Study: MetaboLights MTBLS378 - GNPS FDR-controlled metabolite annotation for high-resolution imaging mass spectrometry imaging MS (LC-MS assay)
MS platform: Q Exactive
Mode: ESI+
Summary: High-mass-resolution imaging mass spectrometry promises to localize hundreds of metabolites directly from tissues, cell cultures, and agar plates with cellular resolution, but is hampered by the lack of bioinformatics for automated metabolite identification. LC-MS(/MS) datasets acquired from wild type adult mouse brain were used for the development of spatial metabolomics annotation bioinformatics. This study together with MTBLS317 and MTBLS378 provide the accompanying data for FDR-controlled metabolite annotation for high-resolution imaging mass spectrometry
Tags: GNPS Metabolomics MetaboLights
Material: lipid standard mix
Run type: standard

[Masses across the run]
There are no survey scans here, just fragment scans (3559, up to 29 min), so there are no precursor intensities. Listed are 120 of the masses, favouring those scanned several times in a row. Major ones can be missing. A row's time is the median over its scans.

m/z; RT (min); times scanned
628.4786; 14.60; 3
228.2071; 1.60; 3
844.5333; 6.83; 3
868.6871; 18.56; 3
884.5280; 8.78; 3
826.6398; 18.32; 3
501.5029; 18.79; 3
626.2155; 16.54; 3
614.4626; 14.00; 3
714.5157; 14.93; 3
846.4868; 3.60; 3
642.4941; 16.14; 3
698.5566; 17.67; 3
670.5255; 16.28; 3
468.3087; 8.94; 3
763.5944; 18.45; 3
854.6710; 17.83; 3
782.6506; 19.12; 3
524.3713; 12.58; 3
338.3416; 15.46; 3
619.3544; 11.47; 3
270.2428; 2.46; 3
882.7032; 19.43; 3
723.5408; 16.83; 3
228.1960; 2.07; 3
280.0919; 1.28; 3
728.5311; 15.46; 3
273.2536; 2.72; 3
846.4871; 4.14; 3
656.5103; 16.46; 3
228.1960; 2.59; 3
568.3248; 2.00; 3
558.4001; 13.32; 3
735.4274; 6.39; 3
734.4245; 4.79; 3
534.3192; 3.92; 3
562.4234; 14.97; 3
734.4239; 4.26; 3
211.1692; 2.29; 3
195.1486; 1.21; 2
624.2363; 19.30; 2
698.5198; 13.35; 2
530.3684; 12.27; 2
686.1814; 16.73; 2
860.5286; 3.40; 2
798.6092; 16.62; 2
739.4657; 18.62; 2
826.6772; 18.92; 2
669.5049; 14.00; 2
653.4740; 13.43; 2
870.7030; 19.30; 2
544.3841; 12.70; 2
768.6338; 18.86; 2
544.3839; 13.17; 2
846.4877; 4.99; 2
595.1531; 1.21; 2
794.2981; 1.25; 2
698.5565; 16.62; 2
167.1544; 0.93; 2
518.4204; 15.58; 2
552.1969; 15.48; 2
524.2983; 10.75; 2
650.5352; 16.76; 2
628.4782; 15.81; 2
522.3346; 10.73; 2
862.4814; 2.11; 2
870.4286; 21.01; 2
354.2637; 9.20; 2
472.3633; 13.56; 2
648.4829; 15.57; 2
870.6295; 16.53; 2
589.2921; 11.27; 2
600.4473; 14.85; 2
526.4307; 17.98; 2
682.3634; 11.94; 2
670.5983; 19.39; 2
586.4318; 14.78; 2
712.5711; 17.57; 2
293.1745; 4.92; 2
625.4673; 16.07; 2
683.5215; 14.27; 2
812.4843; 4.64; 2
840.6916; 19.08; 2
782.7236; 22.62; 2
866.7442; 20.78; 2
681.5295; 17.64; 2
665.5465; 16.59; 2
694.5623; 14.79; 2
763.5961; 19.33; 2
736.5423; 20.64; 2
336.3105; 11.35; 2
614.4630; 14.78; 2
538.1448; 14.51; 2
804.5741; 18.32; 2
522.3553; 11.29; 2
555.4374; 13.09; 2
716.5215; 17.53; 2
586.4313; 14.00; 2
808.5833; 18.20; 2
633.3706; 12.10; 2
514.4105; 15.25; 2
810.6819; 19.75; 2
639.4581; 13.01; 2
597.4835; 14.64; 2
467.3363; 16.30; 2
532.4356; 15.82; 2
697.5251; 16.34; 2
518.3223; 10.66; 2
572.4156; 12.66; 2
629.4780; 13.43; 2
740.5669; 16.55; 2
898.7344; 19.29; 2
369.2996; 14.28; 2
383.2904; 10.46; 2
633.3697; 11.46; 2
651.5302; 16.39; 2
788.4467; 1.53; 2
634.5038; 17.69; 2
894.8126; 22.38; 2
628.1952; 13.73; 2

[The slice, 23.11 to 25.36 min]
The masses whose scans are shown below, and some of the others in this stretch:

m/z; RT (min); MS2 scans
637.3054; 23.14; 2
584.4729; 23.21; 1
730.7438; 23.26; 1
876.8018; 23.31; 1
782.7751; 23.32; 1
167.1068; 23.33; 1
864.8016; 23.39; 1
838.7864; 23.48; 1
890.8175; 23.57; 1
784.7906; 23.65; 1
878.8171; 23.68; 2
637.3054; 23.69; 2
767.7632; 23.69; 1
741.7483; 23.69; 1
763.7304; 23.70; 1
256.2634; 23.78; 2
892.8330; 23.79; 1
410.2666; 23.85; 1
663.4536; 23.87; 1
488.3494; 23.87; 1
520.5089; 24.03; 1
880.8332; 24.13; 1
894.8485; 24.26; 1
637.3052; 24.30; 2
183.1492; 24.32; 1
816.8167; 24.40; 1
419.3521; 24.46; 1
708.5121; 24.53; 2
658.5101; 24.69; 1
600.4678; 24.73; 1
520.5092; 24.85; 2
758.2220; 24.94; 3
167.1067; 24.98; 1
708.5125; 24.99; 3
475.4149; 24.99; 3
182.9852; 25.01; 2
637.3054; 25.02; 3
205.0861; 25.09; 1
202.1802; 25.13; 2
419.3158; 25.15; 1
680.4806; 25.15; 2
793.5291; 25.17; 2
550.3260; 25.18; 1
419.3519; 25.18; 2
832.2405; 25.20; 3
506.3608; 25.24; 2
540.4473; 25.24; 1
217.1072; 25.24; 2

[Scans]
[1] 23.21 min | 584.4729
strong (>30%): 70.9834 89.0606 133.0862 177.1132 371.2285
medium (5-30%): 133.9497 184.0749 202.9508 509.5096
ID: Best ion formula, uncertain: C30H66NO9+. Likely class: Organooxygen compounds.
Peak formulas, by exact mass:
371.2285 = C16H35O9+
177.1132 = C8H17O4+
133.0862 = C6H13O3+
89.0606 = C4H9O2+

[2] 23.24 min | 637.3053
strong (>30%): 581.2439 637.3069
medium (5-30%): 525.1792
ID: Best ion formula, uncertain: C33H51O8P2+. Another ion of the same compound would help confirm this.
Peak formulas, by exact mass:
637.3069 = C33H51O8P2+ (precursor)
581.2439 = C29H43O8P2+ (C4H8 lost)

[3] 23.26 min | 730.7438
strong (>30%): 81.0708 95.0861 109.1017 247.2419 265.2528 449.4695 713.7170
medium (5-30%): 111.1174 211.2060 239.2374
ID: Ion C49H96NO2+, likely [M+NH4]+ of C49H92O2; structure open.
Peak formulas, by exact mass:
713.7170 = C49H93O2+ (NH3 lost)
265.2528 = C18H33O+
247.2419 = C18H31+
239.2374 = C16H31O+
211.2060 = C14H27O+
111.1174 = C8H15+
109.1017 = C8H13+
95.0861 = C7H11+
81.0708 = C6H9+
Ranked candidates for C49H92O2 [M+NH4]+:
39% heptatriaconta-6,9,28-trien-19-yl 9-methylundecanoate, CCCCCC=CCC=CCCCCCCCCC(CCCCCCCCC=CCCCCCCCC)OC(=O)CCCCCCCC(C)CC
61% other

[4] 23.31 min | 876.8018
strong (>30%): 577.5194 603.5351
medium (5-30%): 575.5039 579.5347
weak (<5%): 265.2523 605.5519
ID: Level 3: TG 52:2 | C55H102O6 | [M+NH4]+.
Peak formulas, by exact mass:
603.5351 = C39H71O4+
579.5347 = C37H71O4+
577.5194 = C37H69O4+
575.5039 = C37H67O4+

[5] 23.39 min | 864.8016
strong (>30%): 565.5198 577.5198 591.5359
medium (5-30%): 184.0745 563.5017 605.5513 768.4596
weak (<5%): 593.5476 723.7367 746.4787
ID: [M+NH4]+ of TG 51:1, C54H102O6 (rule-based lipid annotation). Only the total of carbons and double bonds is known.
Peak formulas, by exact mass:
605.5513 = C39H73O4+
591.5359 = C38H71O4+
577.5198 = C37H69O4+
565.5198 = C36H69O4+

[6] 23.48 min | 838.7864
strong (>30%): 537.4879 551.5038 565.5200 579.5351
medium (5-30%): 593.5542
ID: triacylglycerol; TG 49:0; C52H100O6; [M+NH4]+.
Peak formulas, by exact mass:
579.5351 = C37H71O4+
565.5200 = C36H69O4+
551.5038 = C35H67O4+
537.4879 = C34H65O4+

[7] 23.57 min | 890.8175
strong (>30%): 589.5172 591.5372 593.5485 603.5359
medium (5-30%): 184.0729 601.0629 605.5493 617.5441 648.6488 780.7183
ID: Lipid: TG 53:2 (C56H104O6, [M+NH4]+).
Peak formulas, by exact mass:
605.5493 = C39H73O4+
603.5359 = C39H71O4+
591.5372 = C38H71O4+

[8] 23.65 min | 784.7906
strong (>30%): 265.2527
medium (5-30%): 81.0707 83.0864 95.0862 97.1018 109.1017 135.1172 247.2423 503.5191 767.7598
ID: Low-mass fragments fit 135.1172 C10H15+, 109.1017 C8H13+, 97.1018 C7H13+, 95.0862 C7H11+, 81.0707 C6H9+.

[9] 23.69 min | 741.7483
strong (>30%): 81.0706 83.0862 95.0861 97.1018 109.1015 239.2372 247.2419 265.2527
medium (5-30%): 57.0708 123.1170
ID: Best ion formula, uncertain: C51H97O2+.
Peak formulas, by exact mass:
265.2527 = C18H33O+
247.2419 = C18H31+
239.2372 = C16H31O+
123.1170 = C9H15+
109.1015 = C8H13+
97.1018 = C7H13+
95.0861 = C7H11+
83.0862 = C6H11+
81.0706 = C6H9+
57.0708 = C4H9+

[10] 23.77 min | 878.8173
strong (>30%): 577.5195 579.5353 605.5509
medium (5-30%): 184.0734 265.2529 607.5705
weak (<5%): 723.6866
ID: triacylglycerol; TG 52:1; C55H104O6; [M+NH4]+. Only the total of carbons and double bonds is known.
Peak formulas, by exact mass:
605.5509 = C39H73O4+
579.5353 = C37H71O4+
577.5195 = C37H69O4+
265.2529 = C18H33O+

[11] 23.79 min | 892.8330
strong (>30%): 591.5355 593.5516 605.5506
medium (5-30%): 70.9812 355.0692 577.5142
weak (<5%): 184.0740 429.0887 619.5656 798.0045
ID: triacylglycerol; TG 53:1; C56H106O6; [M+NH4]+. Only the total of carbons and double bonds is known.
Peak formulas, by exact mass:
605.5506 = C39H73O4+
593.5516 = C38H73O4+
591.5355 = C38H71O4+

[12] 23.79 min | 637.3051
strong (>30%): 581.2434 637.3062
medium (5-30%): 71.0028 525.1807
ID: Best ion formula, uncertain: C33H51O8P2+. Another ion of the same compound would help confirm this.
Peak formulas, by exact mass:
637.3062 = C33H51O8P2+ (precursor)
581.2434 = C29H43O8P2+ (C4H8 lost)
525.1807 = C25H35O8P2+

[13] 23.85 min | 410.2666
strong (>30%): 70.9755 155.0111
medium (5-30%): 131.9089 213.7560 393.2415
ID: Best ion formula, uncertain: C19H41NO6P+. Some main peaks are unassigned, so the spectrum may be mixed.

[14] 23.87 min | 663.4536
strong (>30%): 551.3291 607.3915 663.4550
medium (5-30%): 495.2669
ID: Likely Tris(2,4-di-tert-butylphenyl)phosphate, CC(C)(C)c1ccc(OP(=O)(Oc2ccc(C(C)(C)C)cc2C(C)(C)C)Oc2ccc(C(C)(C)C)cc2C(C)(C)C)c(C(C)(C)C)c1 (C42H63O4P, [M+H]+). Likely class: Organic phosphoric acids and derivatives.
Peak formulas, by exact mass:
663.4550 = C42H64O4P+ (precursor)
607.3915 = C38H56O4P+ (C4H8 lost)
551.3291 = C34H48O4P+
495.2669 = C30H40O4P+
Ranked candidates for C42H63O4P [M+H]+:
78% Tris(2,4-di-tert-butylphenyl)phosphate, CC(C)(C)c1ccc(OP(=O)(Oc2ccc(C(C)(C)C)cc2C(C)(C)C)Oc2ccc(C(C)(C)C)cc2C(C)(C)C)c(C(C)(C)C)c1
22% other

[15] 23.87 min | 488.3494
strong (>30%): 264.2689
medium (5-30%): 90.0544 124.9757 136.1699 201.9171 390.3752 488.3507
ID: A weak lead: CerP 26:1;O2, C26H52NO6P, [M+H-H2O]+.
Peak formulas, by exact mass:
488.3507 = C26H51NO5P+ (precursor)
390.3752 = C26H48NO+ (H3PO4 lost)
264.2689 = C18H34N+
90.0544 = C3H8NO2+

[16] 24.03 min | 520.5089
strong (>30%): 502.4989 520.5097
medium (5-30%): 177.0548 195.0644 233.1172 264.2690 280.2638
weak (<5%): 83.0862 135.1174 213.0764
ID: Ion C34H66NO2+, likely [M+H-H2O]+ of C34H67NO3; structure open.
Peak formulas, by exact mass:
520.5097 = C34H66NO2+ (precursor)
502.4989 = C34H64NO+ (H2O lost)
280.2638 = C18H34NO+
264.2690 = C18H34N+

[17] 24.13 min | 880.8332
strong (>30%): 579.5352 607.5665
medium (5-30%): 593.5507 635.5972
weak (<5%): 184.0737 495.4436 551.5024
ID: Level 3: TG 52:0 | C55H106O6 | [M+NH4]+. Sum composition; the individual chains are not resolved.
Peak formulas, by exact mass:
635.5972 = C41H79O4+
607.5665 = C39H75O4+
593.5507 = C38H73O4+
579.5352 = C37H71O4+

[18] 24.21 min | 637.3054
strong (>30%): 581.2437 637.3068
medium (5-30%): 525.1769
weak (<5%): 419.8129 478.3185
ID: Best ion formula, uncertain: C37H43FN2NaO5+.
Peak formulas, by exact mass:
637.3068 = C37H43FN2NaO5+ (precursor)
581.2437 = C33H35FN2NaO5+ (C4H8 lost)
Ranked candidates for C37H43FN2O5 [M+Na]+:
39% CC(C)c1c(C(=O)Nc2ccccc2)c(-c2ccccc2)c(-c2ccc(F)cc2)n1CCC(O)CC(O)CC(=O)OC(C)(C)C
61% other

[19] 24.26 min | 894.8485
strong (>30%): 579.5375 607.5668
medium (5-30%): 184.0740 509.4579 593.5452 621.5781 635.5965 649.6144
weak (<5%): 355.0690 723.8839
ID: Level 3: TG 53:0 | C56H108O6 | [M+NH4]+.
Peak formulas, by exact mass:
649.6144 = C42H81O4+
635.5965 = C41H79O4+
607.5668 = C39H75O4+
579.5375 = C37H71O4+
509.4579 = C32H61O4+

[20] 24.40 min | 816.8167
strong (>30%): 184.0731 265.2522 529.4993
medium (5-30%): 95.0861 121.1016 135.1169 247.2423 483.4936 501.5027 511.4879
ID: Low-mass fragments fit 135.1169 C10H15+, 121.1016 C9H13+, 95.0861 C7H11+.

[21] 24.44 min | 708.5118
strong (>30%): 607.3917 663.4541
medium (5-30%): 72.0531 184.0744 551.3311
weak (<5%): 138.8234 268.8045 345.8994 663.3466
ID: Formula candidates: C44H71NO4P+ 0.19. Precursor loses C2H7N to 663.4541.

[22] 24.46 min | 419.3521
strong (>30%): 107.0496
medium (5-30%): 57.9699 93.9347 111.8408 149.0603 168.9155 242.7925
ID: Composition C27H47O3+; not identified further.
Peak formulas, by exact mass:
149.0603 = C9H9O2+
107.0496 = C7H7O+
Ranked candidates for C27H46O3 [M+H]+:
17% octadecyl 3-(4-hydroxyphenyl)propanoate, CCCCCCCCCCCCCCCCCCOC(=O)CCc1ccc(O)cc1
11% 3-(4-hydroxyphenyl)propyl octadecanoate, CCCCCCCCCCCCCCCCCC(=O)OCCCc1ccc(O)cc1
10% 21-(4-hydroxyphenyl)henicosanoic acid, O=C(O)CCCCCCCCCCCCCCCCCCCCc1ccc(O)cc1
4% nonadecyl 2-(4-hydroxyphenyl)acetate, CCCCCCCCCCCCCCCCCCCOC(=O)Cc1ccc(O)cc1
3% CCCCCCCCCCCCCCCC(=O)OCc1ccc(OC(C)(C)C)cc1 (in silico)
55% other

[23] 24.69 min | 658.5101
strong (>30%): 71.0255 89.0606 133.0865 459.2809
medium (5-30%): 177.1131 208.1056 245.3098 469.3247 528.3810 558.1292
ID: Ion C33H72NO11+, likely [M+NH4]+ of C33H68O11; structure open.
Peak formulas, by exact mass:
459.2809 = C20H43O11+
177.1131 = C8H17O4+
133.0865 = C6H13O3+
89.0606 = C4H9O2+
Ranked candidates for C33H68O11 [M+NH4]+:
17% C13-Alcohol-10-ethoxylate, CCCCCCCCCCCCCOCCOCCOCCOCCOCCOCCOCCOCCOCCOCCO
83% other

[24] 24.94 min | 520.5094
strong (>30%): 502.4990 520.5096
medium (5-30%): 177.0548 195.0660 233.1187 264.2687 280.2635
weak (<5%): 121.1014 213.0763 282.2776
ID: Ion C34H66NO2+, likely [M+H-H2O]+ of C34H67NO3; structure open. This scan alone may not settle the call.
Peak formulas, by exact mass:
520.5096 = C34H66NO2+ (precursor)
502.4990 = C34H64NO+ (H2O lost)
280.2635 = C18H34NO+
264.2687 = C18H34N+

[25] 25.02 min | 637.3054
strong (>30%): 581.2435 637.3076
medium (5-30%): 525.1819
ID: Best ion formula, uncertain: C33H51O8P2+. Another ion of the same compound would help confirm this.
Peak formulas, by exact mass:
637.3076 = C33H51O8P2+ (precursor)
581.2435 = C29H43O8P2+ (C4H8 lost)
525.1819 = C25H35O8P2+

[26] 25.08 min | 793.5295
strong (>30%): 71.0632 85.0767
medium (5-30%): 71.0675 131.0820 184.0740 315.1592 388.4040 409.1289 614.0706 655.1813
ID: Low-mass fragments fit 131.0820 C5H11N2O2+, 85.0767 C4H9N2+.

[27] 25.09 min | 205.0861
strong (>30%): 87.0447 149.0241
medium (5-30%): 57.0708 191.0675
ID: Likely Monobutyl phthalate, CCCCOC(=O)c1ccccc1C(=O)O (C12H14O4, [M+H-H2O]+).
Peak formulas, by exact mass:
149.0241 = C8H5O3+ from *C(=O)c1ccccc1C(=O)O
87.0447 = C4H7O2+
57.0708 = C4H9+ from *CCCC
Ranked candidates for C12H14O4 [M+H-H2O]+:
80% Monobutyl phthalate, CCCCOC(=O)c1ccccc1C(=O)O
20% other

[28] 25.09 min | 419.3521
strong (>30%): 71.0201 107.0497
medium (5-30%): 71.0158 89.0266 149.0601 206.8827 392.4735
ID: Best ion formula, uncertain: C27H47O3+.
Peak formulas, by exact mass:
149.0601 = C9H9O2+
107.0497 = C7H7O+
Ranked candidates for C27H46O3 [M+H]+:
17% octadecyl 3-(4-hydroxyphenyl)propanoate, CCCCCCCCCCCCCCCCCCOC(=O)CCc1ccc(O)cc1
8% 21-(4-hydroxyphenyl)henicosanoic acid, O=C(O)CCCCCCCCCCCCCCCCCCCCc1ccc(O)cc1
6% 3-(4-hydroxyphenyl)propyl octadecanoate, CCCCCCCCCCCCCCCCCC(=O)OCCCc1ccc(O)cc1
4% 3-(4-octadecoxyphenyl)propanoic acid, CCCCCCCCCCCCCCCCCCOc1ccc(CCC(=O)O)cc1
65% other

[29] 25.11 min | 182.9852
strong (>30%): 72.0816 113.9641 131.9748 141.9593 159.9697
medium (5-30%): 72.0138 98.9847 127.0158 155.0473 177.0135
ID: Likely iron adduct ion: FeC5H7N2O2+.

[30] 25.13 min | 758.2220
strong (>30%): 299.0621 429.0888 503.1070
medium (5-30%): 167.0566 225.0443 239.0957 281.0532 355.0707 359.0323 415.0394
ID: Likely siloxane background ion.

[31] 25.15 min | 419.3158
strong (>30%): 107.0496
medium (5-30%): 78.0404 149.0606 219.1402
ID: Composition C26H43O4+; not identified further.
Peak formulas, by exact mass:
149.0606 = C9H9O2+
107.0496 = C7H7O+

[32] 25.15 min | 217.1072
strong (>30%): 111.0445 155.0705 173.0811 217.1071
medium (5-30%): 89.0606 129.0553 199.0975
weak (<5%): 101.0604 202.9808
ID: [M+H]+ of C10H16O5; best candidate, uncertain: Lactone G (AA-DEG), O=C1CCCCC(=O)OCCOCCO1. This scan alone may not settle the call.
Peak formulas, by exact mass:
217.1071 = C10H17O5+ (precursor)
199.0975 = C10H15O4+ (H2O lost)
173.0811 = C8H13O4+ (C2H4O lost)
155.0705 = C8H11O3+ (C2H6O2 lost)
129.0553 = C6H9O3+ (C4H8O2 lost)
111.0445 = C6H7O2+
89.0606 = C4H9O2+
Ranked candidates for C10H16O5 [M+H]+:
58% Lactone G (AA-DEG), O=C1CCCCC(=O)OCCOCCO1
42% other

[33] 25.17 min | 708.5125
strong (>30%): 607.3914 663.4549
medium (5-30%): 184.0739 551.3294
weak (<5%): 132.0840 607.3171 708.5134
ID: Formula candidates: C44H71NO4P+ 0.13. Precursor loses C2H7N to 663.4549.

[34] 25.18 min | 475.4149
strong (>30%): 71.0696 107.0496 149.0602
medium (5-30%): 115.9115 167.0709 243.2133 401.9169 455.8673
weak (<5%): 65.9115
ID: [M+H]+ of C31H54O3; a weak lead is octadecyl 3-(3-tert-butyl-4-hydroxyphenyl)propanoate, CCCCCCCCCCCCCCCCCCOC(=O)CCc1ccc(O)c(C(C)(C)C)c1 or something close to it. Likely class: Fatty Acyls.
Peak formulas, by exact mass:
167.0709 = C9H11O3+
149.0602 = C9H9O2+
107.0496 = C7H7O+

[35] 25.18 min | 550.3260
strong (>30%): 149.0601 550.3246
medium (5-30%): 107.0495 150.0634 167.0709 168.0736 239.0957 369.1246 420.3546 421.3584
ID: Low-mass fragments fit 167.0709 C9H11O3+, 107.0495 C7H7O+.

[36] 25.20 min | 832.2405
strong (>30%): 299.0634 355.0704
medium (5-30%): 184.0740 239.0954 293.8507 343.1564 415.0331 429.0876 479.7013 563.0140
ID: Likely siloxane background ion.

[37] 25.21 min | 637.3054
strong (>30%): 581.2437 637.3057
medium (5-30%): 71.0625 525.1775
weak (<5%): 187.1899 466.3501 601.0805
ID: Best ion formula, uncertain: C33H51O8P2+. Another ion of the same compound would help confirm this.
Peak formulas, by exact mass:
637.3057 = C33H51O8P2+ (precursor)
581.2437 = C29H43O8P2+ (C4H8 lost)

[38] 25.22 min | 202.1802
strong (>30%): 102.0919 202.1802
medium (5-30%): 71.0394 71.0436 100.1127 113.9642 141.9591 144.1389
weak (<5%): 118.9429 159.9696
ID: Ion C11H24NO2+, likely [M+H]+ of C11H23NO2; structure open.
Peak formulas, by exact mass:
202.1802 = C11H24NO2+ (precursor)
144.1389 = C8H18NO+ (C3H6O lost)
102.0919 = C5H12NO+
100.1127 = C6H14N+

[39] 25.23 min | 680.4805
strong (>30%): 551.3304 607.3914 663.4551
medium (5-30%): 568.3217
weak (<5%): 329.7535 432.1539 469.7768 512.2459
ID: [M+NH4]+ of C42H63O4P; best candidate, uncertain: Tris(2,4-di-tert-butylphenyl)phosphate, CC(C)(C)c1ccc(OP(=O)(Oc2ccc(C(C)(C)C)cc2C(C)(C)C)Oc2ccc(C(C)(C)C)cc2C(C)(C)C)c(C(C)(C)C)c1. This scan alone may not settle the call.
Peak formulas, by exact mass:
663.4551 = C42H64O4P+ (NH3 lost)
607.3914 = C38H56O4P+ (C4H11N lost)
551.3304 = C34H48O4P+
Ranked candidates for C42H63O4P [M+NH4]+:
69% Tris(2,4-di-tert-butylphenyl)phosphate, CC(C)(C)c1ccc(OP(=O)(Oc2ccc(C(C)(C)C)cc2C(C)(C)C)Oc2ccc(C(C)(C)C)cc2C(C)(C)C)c(C(C)(C)C)c1
31% other

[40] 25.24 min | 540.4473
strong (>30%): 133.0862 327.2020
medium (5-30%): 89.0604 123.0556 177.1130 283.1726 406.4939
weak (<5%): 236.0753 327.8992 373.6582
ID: [M+NH4]+ of C28H58O8; a weak lead is CCCCCCCCCCCCCCOCCOCCOCCOCCOCCOCCOCCO or something close to it.
Peak formulas, by exact mass:
327.2020 = C14H31O8+

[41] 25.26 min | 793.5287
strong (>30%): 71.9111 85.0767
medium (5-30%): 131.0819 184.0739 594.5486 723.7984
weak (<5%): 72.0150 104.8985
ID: Low-mass fragments fit 131.0819 C5H11N2O2+, 85.0767 C4H9N2+.

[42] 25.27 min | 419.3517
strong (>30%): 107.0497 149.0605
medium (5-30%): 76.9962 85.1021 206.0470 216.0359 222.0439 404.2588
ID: [M+H]+ of C27H46O3; a weak lead is octadecyl 3-(4-hydroxyphenyl)propanoate, CCCCCCCCCCCCCCCCCCOC(=O)CCc1ccc(O)cc1 or something close to it.
Peak formulas, by exact mass:
149.0605 = C9H9O2+
107.0497 = C7H7O+
85.1021 = C6H13+
Ranked candidates for C27H46O3 [M+H]+:
41% octadecyl 3-(4-hydroxyphenyl)propanoate, CCCCCCCCCCCCCCCCCCOC(=O)CCc1ccc(O)cc1
59% other

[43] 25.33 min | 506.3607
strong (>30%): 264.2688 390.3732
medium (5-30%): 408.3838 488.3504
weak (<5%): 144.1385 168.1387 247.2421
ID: Likely the lipid CerP 26:1;O2 (C26H52NO6P, [M+H]+).
Peak formulas, by exact mass:
488.3504 = C26H51NO5P+ (H2O lost)
408.3838 = C26H50NO2+ (H3PO4 lost)
264.2688 = C18H34N+

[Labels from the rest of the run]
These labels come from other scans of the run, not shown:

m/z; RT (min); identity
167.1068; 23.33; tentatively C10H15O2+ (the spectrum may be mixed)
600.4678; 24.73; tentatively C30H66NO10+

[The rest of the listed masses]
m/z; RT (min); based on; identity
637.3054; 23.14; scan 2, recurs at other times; tentatively C33H51O8P2+ (perhaps background, or a peak's tail)
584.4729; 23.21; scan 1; tentatively C30H66NO9+
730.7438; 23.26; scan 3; probably C49H92O2 [M+NH4]+
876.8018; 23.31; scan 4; TG 52:2, C55H102O6 [M+NH4]+
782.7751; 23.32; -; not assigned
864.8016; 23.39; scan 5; TG 51:1, C54H102O6 [M+NH4]+
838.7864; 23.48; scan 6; TG 49:0, C52H100O6 [M+NH4]+
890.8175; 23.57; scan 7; TG 53:2, C56H104O6 [M+NH4]+
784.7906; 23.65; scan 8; not assigned
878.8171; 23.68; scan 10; TG 52:1, C55H104O6 [M+NH4]+
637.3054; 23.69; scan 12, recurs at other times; tentatively C33H51O8P2+ (perhaps background, or a peak's tail)
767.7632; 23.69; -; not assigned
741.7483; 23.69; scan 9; tentatively C51H97O2+
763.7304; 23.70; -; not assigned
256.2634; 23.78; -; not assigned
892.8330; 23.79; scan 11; TG 53:1, C56H106O6 [M+NH4]+
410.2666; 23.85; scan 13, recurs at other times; tentatively C19H41NO6P+ (the spectrum may be mixed) (perhaps background, or a peak's tail)
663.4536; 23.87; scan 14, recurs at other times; likely Tris(2,4-di-tert-butylphenyl)phosphate, C42H63O4P [M+H]+, usually a lab contaminant (perhaps background, or a peak's tail)
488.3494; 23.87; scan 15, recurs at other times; tentatively CerP 26:1;O2, C26H52NO6P [M+H-H2O]+, often an added standard (perhaps background, or a peak's tail)
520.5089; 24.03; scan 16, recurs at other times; probably C34H67NO3 [M+H-H2O]+ (perhaps background, or a peak's tail)
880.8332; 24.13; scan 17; TG 52:0, C55H106O6 [M+NH4]+
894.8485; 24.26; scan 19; TG 53:0, C56H108O6 [M+NH4]+
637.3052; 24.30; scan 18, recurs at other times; tentatively C37H43FN2NaO5+ (perhaps background, or a peak's tail)
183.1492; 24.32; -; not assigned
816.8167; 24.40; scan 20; not assigned
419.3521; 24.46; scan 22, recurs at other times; C27H47O3+ (perhaps background, or a peak's tail)
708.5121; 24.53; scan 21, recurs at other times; not assigned (perhaps background, or a peak's tail)
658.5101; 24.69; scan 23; probably C33H68O11 [M+NH4]+
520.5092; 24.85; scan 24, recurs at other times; probably C34H67NO3 [M+H-H2O]+ (perhaps background, or a peak's tail)
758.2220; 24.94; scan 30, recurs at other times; probably a siloxane background ion (perhaps background, or a peak's tail)
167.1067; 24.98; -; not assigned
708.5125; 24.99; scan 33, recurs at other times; not assigned (perhaps background, or a peak's tail)
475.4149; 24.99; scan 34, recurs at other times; tentatively octadecyl 3-(3-tert-butyl-4-hydroxyphenyl)propanoate or an isomer, C31H54O3 [M+H]+, usually a lab contaminant (perhaps background, or a peak's tail)
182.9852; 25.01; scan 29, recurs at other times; probably an iron adduct ion (perhaps background, or a peak's tail)
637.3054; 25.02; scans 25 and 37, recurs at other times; tentatively C33H51O8P2+ (perhaps background, or a peak's tail)
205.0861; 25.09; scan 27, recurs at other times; likely Monobutyl phthalate, C12H14O4 [M+H-H2O]+, usually a lab contaminant (perhaps background, or a peak's tail)
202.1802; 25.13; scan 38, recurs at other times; probably C11H23NO2 [M+H]+ (perhaps background, or a peak's tail)
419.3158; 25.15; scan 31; C26H43O4+
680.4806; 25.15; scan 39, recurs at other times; tentatively Tris(2,4-di-tert-butylphenyl)phosphate, C42H63O4P [M+NH4]+, usually a lab contaminant (perhaps background, or a peak's tail)
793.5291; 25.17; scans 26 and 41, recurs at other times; not assigned (perhaps background, or a peak's tail)
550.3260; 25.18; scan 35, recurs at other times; not assigned (perhaps background, or a peak's tail)
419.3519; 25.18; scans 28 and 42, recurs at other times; tentatively octadecyl 3-(4-hydroxyphenyl)propanoate or an isomer, C27H46O3 [M+H]+, usually a lab contaminant (perhaps background, or a peak's tail)
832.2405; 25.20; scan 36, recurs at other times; probably a siloxane background ion (perhaps background, or a peak's tail)
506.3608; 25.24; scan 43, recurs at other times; likely CerP 26:1;O2, C26H52NO6P [M+H]+, often an added standard (perhaps background, or a peak's tail)
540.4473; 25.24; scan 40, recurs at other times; tentatively CCCCCCCCCCCCCCOCCOCCOCCOCCOCCOCCOCCO or an isomer, C28H58O8 [M+NH4]+, usually a lab contaminant (perhaps background, or a peak's tail)
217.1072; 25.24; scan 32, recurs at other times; tentatively Lactone G (AA-DEG), C10H16O5 [M+H]+, usually a lab contaminant (perhaps background, or a peak's tail)